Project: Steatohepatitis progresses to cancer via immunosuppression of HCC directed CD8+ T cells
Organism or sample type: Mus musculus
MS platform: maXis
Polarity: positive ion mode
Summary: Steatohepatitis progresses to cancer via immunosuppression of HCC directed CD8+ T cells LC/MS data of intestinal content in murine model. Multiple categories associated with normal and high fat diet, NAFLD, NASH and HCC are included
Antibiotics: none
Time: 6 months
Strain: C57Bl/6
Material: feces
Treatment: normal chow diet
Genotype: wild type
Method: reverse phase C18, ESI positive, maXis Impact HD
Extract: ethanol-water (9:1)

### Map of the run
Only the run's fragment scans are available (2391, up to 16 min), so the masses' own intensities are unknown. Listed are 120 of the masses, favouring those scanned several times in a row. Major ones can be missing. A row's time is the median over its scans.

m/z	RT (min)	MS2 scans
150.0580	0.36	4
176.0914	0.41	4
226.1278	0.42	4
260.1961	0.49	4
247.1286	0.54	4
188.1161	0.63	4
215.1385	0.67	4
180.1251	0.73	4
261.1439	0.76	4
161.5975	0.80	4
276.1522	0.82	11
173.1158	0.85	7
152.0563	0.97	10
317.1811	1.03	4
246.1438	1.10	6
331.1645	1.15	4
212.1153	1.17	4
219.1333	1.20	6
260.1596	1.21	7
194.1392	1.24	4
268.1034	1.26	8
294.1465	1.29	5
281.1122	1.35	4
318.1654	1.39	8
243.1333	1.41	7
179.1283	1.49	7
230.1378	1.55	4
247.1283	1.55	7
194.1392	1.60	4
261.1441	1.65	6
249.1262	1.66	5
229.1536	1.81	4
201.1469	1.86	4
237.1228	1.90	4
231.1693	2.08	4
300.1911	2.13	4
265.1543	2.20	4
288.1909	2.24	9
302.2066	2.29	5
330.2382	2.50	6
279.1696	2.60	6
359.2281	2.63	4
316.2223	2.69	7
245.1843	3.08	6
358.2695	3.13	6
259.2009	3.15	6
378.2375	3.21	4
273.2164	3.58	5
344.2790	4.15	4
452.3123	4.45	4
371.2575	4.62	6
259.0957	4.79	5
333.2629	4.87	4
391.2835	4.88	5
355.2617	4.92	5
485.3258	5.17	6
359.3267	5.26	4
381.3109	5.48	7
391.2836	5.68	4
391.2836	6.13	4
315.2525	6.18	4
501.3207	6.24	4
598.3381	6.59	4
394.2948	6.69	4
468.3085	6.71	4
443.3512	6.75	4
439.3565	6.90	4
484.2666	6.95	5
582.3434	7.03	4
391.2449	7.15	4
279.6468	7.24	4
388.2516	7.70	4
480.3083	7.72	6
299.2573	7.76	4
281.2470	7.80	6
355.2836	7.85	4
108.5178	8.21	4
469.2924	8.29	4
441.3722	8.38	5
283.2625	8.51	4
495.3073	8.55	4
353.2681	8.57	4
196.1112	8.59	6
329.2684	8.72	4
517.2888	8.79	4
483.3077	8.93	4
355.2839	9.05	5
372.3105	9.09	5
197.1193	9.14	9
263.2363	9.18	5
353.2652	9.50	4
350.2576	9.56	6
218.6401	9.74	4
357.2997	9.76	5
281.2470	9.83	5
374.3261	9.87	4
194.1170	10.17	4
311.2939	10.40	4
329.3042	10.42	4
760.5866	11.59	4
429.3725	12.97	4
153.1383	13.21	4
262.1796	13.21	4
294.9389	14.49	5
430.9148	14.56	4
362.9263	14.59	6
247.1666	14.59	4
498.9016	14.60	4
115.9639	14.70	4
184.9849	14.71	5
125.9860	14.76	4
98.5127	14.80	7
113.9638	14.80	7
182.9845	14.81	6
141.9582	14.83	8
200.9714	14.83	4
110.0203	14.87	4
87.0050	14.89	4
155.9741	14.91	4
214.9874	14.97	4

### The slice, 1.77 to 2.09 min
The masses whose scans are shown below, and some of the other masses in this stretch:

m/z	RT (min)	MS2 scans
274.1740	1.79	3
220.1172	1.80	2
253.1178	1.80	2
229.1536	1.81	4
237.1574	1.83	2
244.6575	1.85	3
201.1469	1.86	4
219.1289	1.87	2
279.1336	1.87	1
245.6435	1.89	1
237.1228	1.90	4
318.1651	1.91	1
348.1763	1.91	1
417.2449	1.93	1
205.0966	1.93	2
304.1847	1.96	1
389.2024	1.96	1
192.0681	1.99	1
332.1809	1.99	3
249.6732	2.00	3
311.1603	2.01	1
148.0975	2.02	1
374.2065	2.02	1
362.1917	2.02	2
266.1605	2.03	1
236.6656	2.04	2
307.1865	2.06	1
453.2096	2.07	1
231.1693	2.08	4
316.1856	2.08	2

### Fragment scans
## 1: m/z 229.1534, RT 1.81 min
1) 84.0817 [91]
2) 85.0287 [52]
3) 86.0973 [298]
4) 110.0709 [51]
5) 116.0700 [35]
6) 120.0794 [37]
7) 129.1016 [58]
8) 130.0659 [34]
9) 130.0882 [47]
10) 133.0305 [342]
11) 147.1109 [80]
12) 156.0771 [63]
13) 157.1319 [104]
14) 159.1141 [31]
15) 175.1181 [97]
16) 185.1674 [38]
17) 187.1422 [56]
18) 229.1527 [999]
The ion is C11H21N2O3+. A better scan would help confirm this.

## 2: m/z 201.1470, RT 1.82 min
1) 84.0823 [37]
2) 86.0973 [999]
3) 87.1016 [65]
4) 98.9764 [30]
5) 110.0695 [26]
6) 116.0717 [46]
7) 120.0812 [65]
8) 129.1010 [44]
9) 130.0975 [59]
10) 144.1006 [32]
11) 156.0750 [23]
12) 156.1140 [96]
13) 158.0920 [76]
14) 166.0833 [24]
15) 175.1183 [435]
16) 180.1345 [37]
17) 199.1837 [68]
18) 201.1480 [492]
Formula: undetermined. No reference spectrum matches.

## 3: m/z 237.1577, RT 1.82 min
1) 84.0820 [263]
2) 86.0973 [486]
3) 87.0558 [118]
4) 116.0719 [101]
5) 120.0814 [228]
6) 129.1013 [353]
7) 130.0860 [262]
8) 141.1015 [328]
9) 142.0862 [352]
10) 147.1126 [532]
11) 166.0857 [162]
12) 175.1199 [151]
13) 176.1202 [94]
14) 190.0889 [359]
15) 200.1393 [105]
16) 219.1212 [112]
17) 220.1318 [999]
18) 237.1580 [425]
Tentative composition C13H21N2O2+. A better scan would help confirm this. (p = 0.70).
Peak formulas, by exact mass:
  237.1580 = C13H21N2O2+ (precursor)
  220.1318 = C13H18NO2+ loss of NH3
  166.0857 = C9H12NO2+ loss of C4H9N
  147.1126 = C6H15N2O2+ loss of C7H6
  142.0862 = C7H12NO2+ loss of C6H9N
  141.1015 = C7H13N2O+ loss of C6H8O
  130.0860 = C6H12NO2+
  129.1013 = C6H13N2O+
  120.0814 = C8H10N+
  87.0558 = C3H7N2O+
  86.0973 = C5H12N+

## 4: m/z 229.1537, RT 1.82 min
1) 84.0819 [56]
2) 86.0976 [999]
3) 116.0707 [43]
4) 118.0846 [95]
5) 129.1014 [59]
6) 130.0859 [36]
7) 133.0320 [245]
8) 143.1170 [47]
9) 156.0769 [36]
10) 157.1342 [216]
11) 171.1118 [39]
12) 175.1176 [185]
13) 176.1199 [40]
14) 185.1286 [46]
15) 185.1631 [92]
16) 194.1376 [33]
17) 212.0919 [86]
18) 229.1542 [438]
The ion is C11H21N2O3+. A better scan would help confirm this.

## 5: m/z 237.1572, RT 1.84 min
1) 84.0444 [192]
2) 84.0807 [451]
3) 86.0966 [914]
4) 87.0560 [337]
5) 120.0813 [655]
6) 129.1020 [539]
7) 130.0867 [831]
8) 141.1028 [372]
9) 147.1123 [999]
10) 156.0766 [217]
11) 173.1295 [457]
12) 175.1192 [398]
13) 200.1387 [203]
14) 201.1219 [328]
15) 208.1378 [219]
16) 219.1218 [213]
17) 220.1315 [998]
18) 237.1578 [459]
Mass differences fit NH3 to 220.1315. Fragments with one fitting formula: 147.1123 C6H15N2O2+, 141.1028 C7H13N2O+, 130.0867 C6H12NO2+, 87.0560 C3H7N2O+, 86.0966 C5H12N+, 84.0807 C5H10N+, 84.0444 C4H6NO+. Tentative formulas, best first: C11H22N2NaO2+, score 0.10. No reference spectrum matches.

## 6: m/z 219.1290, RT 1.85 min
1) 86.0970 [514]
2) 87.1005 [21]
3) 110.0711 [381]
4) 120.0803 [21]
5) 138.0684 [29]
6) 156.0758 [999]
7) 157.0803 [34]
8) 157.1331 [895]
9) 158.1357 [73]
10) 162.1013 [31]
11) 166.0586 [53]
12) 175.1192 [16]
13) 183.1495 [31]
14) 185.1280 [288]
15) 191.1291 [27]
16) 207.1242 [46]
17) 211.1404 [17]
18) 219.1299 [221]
Fragments with one fitting formula: 86.0970 C5H12N+. Formula: undetermined. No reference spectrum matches.

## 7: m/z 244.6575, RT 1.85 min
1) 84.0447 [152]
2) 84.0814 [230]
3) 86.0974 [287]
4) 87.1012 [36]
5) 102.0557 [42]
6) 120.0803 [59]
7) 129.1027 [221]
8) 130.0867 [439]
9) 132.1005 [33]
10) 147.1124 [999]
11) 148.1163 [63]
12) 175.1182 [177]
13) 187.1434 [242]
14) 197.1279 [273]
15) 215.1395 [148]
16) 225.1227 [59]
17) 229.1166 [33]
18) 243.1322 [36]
Formula: undetermined. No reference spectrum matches.

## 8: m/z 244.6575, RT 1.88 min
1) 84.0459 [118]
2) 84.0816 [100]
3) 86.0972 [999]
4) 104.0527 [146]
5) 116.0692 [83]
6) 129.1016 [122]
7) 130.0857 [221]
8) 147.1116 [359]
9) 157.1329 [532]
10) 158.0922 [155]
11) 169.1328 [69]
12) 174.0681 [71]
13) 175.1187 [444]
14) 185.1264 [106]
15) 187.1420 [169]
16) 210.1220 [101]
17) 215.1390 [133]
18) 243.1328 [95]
Formula: undetermined. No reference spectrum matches.

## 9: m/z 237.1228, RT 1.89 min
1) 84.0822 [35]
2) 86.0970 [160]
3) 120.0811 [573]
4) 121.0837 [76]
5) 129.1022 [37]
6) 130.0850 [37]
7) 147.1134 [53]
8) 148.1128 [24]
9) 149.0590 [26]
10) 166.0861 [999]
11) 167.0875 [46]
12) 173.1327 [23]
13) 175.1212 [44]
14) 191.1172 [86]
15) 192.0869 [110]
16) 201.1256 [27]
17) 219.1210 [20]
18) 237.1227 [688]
Ion C12H17N2O3+, likely [M+H]+ of C12H16N2O3; structure open. (p = 0.97). Class: Carboxylic acids and derivatives.
Peak formulas, by exact mass:
  237.1227 = C12H17N2O3+ (precursor)
  191.1172 = C11H15N2O+ loss of CH2O2
  166.0861 = C9H12NO2+ loss of C3H5NO
  120.0811 = C8H10N+
  86.0970 = C5H12N+
Candidates for C12H16N2O3 [M+H]+, with the chance of each:
  Ala-phe, CC(N)C(=O)NC(Cc1ccccc1)C(=O)O, p=0.26
  beta-Ala-Phe, NCCC(=O)NC(Cc1ccccc1)C(=O)O, p=0.05
  2-[[2-(methylamino)acetyl]amino]-3-phenylpropanoic acid, CNCC(=O)NC(Cc1ccccc1)C(=O)O (in silico), p=0.03
  not listed, p=0.66

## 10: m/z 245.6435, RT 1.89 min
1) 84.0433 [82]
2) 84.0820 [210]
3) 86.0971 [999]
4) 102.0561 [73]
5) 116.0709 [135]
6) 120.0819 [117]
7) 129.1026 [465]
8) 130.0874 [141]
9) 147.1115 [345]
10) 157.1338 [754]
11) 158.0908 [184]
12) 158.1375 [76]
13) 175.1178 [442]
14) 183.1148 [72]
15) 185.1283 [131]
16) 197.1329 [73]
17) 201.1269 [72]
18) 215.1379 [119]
Formula: undetermined. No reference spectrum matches.

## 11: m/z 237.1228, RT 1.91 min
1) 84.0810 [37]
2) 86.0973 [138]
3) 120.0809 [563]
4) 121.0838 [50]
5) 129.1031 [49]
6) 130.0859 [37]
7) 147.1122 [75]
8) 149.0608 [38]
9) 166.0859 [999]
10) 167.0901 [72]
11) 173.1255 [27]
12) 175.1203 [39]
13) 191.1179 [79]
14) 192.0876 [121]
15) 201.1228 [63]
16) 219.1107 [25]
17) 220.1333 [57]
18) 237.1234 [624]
Ion C12H17N2O3+, likely [M+H]+ of C12H16N2O3; structure open. (p = 0.97). Class: Carboxylic acids and derivatives.
Peak formulas, by exact mass:
  237.1234 = C12H17N2O3+ (precursor)
  191.1179 = C11H15N2O+ loss of CH2O2
  166.0859 = C9H12NO2+ loss of C3H5NO
  129.1031 = C6H13N2O+
  120.0809 = C8H10N+
  86.0973 = C5H12N+
Candidates for C12H16N2O3 [M+H]+, with the chance of each:
  Ala-phe, CC(N)C(=O)NC(Cc1ccccc1)C(=O)O, p=0.26
  beta-Ala-Phe, NCCC(=O)NC(Cc1ccccc1)C(=O)O, p=0.05
  2-[[2-(methylamino)acetyl]amino]-3-phenylpropanoic acid, CNCC(=O)NC(Cc1ccccc1)C(=O)O (in silico), p=0.03
  not listed, p=0.66

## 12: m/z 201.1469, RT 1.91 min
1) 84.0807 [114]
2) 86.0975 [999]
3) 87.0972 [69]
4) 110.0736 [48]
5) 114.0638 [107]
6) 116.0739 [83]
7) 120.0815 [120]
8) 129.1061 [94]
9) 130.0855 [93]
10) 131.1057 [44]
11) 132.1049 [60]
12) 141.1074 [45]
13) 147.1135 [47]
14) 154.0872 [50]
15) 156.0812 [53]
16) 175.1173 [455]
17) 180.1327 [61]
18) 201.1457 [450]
Formula: undetermined. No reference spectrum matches.

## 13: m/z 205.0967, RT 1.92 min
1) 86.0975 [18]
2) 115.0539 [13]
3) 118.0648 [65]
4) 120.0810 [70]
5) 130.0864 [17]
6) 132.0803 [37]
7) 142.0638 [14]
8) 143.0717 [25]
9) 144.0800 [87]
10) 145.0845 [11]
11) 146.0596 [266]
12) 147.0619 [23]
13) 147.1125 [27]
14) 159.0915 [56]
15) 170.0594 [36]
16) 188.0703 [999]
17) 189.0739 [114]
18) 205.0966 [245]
Neutral formula C11H12N2O2 ([M+H]+); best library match Tryptophan, SMILES NC(Cc1c[nH]c2ccccc12)C(=O)O. Alternative with the same formula: O=C(O)CNCc1c[nH]c2ccccc12. Class: Indoles and derivatives.
Peak formulas, by exact mass:
  205.0966 = C11H13N2O2+ (precursor)
  188.0703 = C11H10NO2+ loss of NH3
  170.0594 = C11H8NO+ loss of H2O + NH3
  159.0915 = C10H11N2+ loss of CH2O2
  146.0596 = C9H8NO+ loss of C2H5NO
  144.0800 = C10H10N+ loss of CH3NO2
  132.0803 = C9H10N+ loss of C2H3NO2
  118.0648 = C8H8N+ loss of C3H5NO2

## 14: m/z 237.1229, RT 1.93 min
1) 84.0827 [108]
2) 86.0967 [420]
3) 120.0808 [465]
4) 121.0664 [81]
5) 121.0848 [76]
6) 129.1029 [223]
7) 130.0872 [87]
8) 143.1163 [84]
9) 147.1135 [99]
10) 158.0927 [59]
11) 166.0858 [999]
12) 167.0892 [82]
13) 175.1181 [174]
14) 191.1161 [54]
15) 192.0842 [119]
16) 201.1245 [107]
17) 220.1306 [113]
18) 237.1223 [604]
Ion C12H17N2O3+, likely [M+H]+ of C12H16N2O3; structure open. (p = 0.94). Class: Carboxylic acids and derivatives.
Peak formulas, by exact mass:
  237.1223 = C12H17N2O3+ (precursor)
  166.0858 = C9H12NO2+ loss of C3H5NO
  129.1029 = C6H13N2O+
  120.0808 = C8H10N+
  86.0967 = C5H12N+
Candidates for C12H16N2O3 [M+H]+, with the chance of each:
  Ala-phe, CC(N)C(=O)NC(Cc1ccccc1)C(=O)O, p=0.26
  beta-Ala-Phe, NCCC(=O)NC(Cc1ccccc1)C(=O)O, p=0.05
  2-[[2-(methylamino)acetyl]amino]-3-phenylpropanoic acid, CNCC(=O)NC(Cc1ccccc1)C(=O)O (in silico), p=0.03
  not listed, p=0.66

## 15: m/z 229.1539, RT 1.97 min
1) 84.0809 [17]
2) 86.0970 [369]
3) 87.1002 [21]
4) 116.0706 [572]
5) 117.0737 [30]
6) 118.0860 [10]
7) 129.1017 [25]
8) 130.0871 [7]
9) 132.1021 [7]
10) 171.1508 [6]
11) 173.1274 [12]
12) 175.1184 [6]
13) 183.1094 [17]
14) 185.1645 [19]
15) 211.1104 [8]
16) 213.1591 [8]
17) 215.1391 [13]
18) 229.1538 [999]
[M+H]+ of C11H20N2O3; a weak lead is H-Ile-Pro-OH, CCC(C)C(N)C(=O)N1CCCC1C(=O)O or something close to it. (p = 0.51). Class: Carboxylic acids and derivatives.
Peak formulas, by exact mass:
  229.1538 = C11H21N2O3+ (precursor)
  129.1017 = C6H13N2O+
  116.0706 = C5H10NO2+
  86.0970 = C5H12N+
Candidates for C11H20N2O3 [M+H]+, with the chance of each:
  H-Ile-Pro-OH, CCC(C)C(N)C(=O)N1CCCC1C(=O)O, p=0.18
  Leucylproline, CC(C)CC(N)C(=O)N1CCCC1C(=O)O, p=0.14
  not listed, p=0.68

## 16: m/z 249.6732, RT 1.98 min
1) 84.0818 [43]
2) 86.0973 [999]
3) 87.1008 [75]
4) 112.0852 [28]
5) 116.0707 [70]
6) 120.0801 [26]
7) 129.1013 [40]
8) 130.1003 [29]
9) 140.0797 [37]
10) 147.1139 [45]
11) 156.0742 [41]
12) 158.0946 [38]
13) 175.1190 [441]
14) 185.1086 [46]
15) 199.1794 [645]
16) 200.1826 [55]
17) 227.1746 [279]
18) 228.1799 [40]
Formula: undetermined. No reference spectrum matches.

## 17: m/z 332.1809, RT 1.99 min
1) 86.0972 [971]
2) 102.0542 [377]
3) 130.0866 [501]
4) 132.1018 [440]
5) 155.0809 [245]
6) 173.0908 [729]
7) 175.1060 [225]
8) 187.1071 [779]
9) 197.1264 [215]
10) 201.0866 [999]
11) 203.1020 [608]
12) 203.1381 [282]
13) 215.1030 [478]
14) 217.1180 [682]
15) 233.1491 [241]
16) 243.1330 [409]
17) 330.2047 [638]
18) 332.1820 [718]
Ion C14H26N3O6+, likely [M+H]+ of C14H25N3O6; structure open. (p = 0.98).
Peak formulas, by exact mass:
  332.1820 = C14H26N3O6+ (precursor)
  243.1330 = C11H19N2O4+ loss of C3H7NO2
  233.1491 = C10H21N2O4+ loss of C4H5NO2
  217.1180 = C9H17N2O4+
  215.1030 = C9H15N2O4+
  203.1381 = C9H19N2O3+
  203.1020 = C8H15N2O4+
  201.0866 = C8H13N2O4+
  187.1071 = C8H15N2O3+
  173.0908 = C7H13N2O3+
  155.0809 = C7H11N2O2+
  132.1018 = C6H14NO2+
  130.0866 = C6H12NO2+
  102.0542 = C4H8NO2+
  86.0972 = C5H12N+

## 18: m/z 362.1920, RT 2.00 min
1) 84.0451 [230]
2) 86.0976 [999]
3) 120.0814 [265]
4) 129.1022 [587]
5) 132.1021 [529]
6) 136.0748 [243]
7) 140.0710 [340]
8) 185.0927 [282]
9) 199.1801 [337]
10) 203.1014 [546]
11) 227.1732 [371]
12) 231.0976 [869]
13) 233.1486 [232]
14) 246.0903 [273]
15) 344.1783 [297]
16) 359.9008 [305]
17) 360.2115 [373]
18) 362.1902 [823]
Tentative composition C15H28N3O7+. (p = 0.57).
Peak formulas, by exact mass:
  362.1902 = C15H28N3O7+ (precursor)
  233.1486 = C10H21N2O4+
  231.0976 = C9H15N2O5+
  203.1014 = C8H15N2O4+
  199.1801 = C11H23N2O+
  185.0927 = C8H13N2O3+
  140.0710 = C7H10NO2+
  136.0748 = C8H10NO+
  132.1021 = C6H14NO2+
  129.1022 = C6H13N2O+
  120.0814 = C8H10N+
  84.0451 = C4H6NO+
Candidates for C15H27N3O7 [M+H]+, with the chance of each:
  Glu-Thr-Ile, CCC(C)C(NC(=O)C(NC(=O)C(N)CCC(=O)O)C(C)O)C(=O)O, p=0.09
  Thr-Glu-Ile, CCC(C)C(NC(=O)C(CCC(=O)O)NC(=O)C(N)C(C)O)C(=O)O, p=0.06
  Thr-Glu-Leu, CC(C)CC(NC(=O)C(CCC(=O)O)NC(=O)C(N)C(C)O)C(=O)O, p=0.06
  Ile-Glu-Thr, CCC(C)C(N)C(=O)NC(CCC(=O)O)C(=O)NC(C(=O)O)C(C)O, p=0.05
  not listed, p=0.74

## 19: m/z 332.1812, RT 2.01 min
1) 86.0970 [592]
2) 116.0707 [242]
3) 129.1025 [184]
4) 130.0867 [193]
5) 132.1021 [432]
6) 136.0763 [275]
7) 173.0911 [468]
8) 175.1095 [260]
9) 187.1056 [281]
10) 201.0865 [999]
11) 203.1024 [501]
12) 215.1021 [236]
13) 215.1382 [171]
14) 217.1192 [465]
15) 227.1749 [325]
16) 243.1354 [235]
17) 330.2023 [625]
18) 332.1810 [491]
Ion C14H26N3O6+, likely [M+H]+ of C14H25N3O6; structure open. (p = 0.99).
Peak formulas, by exact mass:
  332.1810 = C14H26N3O6+ (precursor)
  243.1354 = C14H17N3O+•
  227.1749 = C12H23N2O2+
  217.1192 = C9H17N2O4+
  215.1382 = C10H19N2O3+
  215.1021 = C9H15N2O4+
  203.1024 = C8H15N2O4+
  201.0865 = C8H13N2O4+
  175.1095 = C10H13N3+•
  173.0911 = C7H13N2O3+
  136.0763 = C8H10NO+
  132.1021 = C6H14NO2+
  130.0867 = C6H12NO2+
  129.1025 = C6H13N2O+
  116.0707 = C5H10NO2+
  86.0970 = C5H12N+

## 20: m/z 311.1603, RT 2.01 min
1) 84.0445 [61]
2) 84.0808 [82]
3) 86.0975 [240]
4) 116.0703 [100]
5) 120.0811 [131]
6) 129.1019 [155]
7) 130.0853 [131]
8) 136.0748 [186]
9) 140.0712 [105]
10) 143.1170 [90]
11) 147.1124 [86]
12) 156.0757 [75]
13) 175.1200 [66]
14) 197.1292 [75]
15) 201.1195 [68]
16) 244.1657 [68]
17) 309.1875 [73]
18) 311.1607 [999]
Tentative composition C15H23N2O5+. A better scan would help confirm this. (p = 0.70).
Peak formulas, by exact mass:
  311.1607 = C15H23N2O5+ (precursor)
  197.1292 = C10H17N2O2+
  147.1124 = C6H15N2O2+
  143.1170 = C7H15N2O+
  140.0712 = C7H10NO2+
  136.0748 = C8H10NO+
  130.0853 = C6H12NO2+
  129.1019 = C6H13N2O+
  120.0811 = C8H10N+
  116.0703 = C5H10NO2+
  84.0808 = C5H10N+
  84.0445 = C4H6NO+

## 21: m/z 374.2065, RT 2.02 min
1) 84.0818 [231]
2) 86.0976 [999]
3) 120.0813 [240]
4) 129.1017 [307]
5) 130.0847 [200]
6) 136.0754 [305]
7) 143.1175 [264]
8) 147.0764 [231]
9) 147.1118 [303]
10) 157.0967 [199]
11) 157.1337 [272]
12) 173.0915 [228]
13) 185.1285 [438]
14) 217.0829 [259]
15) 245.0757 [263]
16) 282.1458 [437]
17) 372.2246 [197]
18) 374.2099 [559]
Fragments with one fitting formula: 173.0915 C7H13N2O3+, 157.1337 C8H17N2O+, 147.1118 C6H15N2O2+, 120.0813 C8H10N+. Formula: undetermined. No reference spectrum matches.

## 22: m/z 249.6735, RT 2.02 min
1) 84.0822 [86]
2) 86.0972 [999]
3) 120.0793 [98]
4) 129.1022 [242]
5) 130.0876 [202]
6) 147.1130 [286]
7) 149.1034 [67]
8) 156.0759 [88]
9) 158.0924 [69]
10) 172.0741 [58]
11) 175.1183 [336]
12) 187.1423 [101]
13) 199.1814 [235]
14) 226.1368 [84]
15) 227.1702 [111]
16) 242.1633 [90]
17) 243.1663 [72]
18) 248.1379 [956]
Formula: undetermined. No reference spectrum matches.

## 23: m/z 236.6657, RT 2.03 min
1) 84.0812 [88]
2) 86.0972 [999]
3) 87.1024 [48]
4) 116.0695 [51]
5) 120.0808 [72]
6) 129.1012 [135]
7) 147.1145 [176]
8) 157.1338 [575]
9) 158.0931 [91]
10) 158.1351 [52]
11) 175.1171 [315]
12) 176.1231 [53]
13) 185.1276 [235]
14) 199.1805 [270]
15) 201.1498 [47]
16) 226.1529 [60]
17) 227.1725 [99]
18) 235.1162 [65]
Formula: undetermined. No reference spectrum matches.

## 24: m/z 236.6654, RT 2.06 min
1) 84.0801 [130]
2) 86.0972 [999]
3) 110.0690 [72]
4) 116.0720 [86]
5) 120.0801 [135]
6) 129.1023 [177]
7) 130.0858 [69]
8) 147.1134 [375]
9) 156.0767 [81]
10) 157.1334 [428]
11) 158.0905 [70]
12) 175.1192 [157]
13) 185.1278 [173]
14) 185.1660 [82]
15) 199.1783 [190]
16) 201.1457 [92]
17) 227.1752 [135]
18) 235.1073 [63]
Formula: undetermined. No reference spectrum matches.

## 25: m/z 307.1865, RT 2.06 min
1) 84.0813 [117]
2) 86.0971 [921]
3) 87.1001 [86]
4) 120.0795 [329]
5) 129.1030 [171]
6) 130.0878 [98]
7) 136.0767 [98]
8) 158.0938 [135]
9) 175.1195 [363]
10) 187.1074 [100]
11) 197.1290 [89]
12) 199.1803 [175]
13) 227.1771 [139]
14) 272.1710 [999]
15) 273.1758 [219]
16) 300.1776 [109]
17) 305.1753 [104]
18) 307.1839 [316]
Fragments with one fitting formula: 129.1030 C6H13N2O+, 86.0971 C5H12N+, 84.0813 C5H10N+. Tentative formulas, best first: C13H27N2O6+, score 0.21. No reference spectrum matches.

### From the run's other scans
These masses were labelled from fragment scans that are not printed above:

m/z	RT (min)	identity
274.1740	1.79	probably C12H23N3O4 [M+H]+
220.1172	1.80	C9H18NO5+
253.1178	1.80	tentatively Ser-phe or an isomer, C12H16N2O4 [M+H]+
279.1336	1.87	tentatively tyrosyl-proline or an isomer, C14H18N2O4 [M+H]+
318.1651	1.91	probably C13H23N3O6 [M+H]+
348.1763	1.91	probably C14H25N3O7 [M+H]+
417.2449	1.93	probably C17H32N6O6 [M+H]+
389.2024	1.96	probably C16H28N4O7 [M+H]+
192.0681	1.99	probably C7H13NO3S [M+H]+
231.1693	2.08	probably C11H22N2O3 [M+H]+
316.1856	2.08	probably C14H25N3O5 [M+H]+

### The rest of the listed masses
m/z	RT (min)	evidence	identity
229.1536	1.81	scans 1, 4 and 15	tentatively H-Ile-Pro-OH or an isomer, C11H20N2O3 [M+H]+
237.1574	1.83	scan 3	tentatively C13H21N2O2+
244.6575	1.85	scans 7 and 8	unknown
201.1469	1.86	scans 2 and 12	unknown
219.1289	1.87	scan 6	unknown
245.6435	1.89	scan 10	unknown
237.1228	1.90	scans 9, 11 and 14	probably C12H16N2O3 [M+H]+
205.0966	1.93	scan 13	putatively Tryptophan or an isomer, C11H12N2O2 [M+H]+
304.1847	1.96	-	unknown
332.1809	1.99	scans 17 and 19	probably C14H25N3O6 [M+H]+
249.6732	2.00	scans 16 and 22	unknown
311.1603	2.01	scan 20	tentatively C15H23N2O5+
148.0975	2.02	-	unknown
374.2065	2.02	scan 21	unknown
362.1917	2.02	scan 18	tentatively C15H28N3O7+
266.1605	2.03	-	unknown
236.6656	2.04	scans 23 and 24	unknown
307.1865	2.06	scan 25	unknown
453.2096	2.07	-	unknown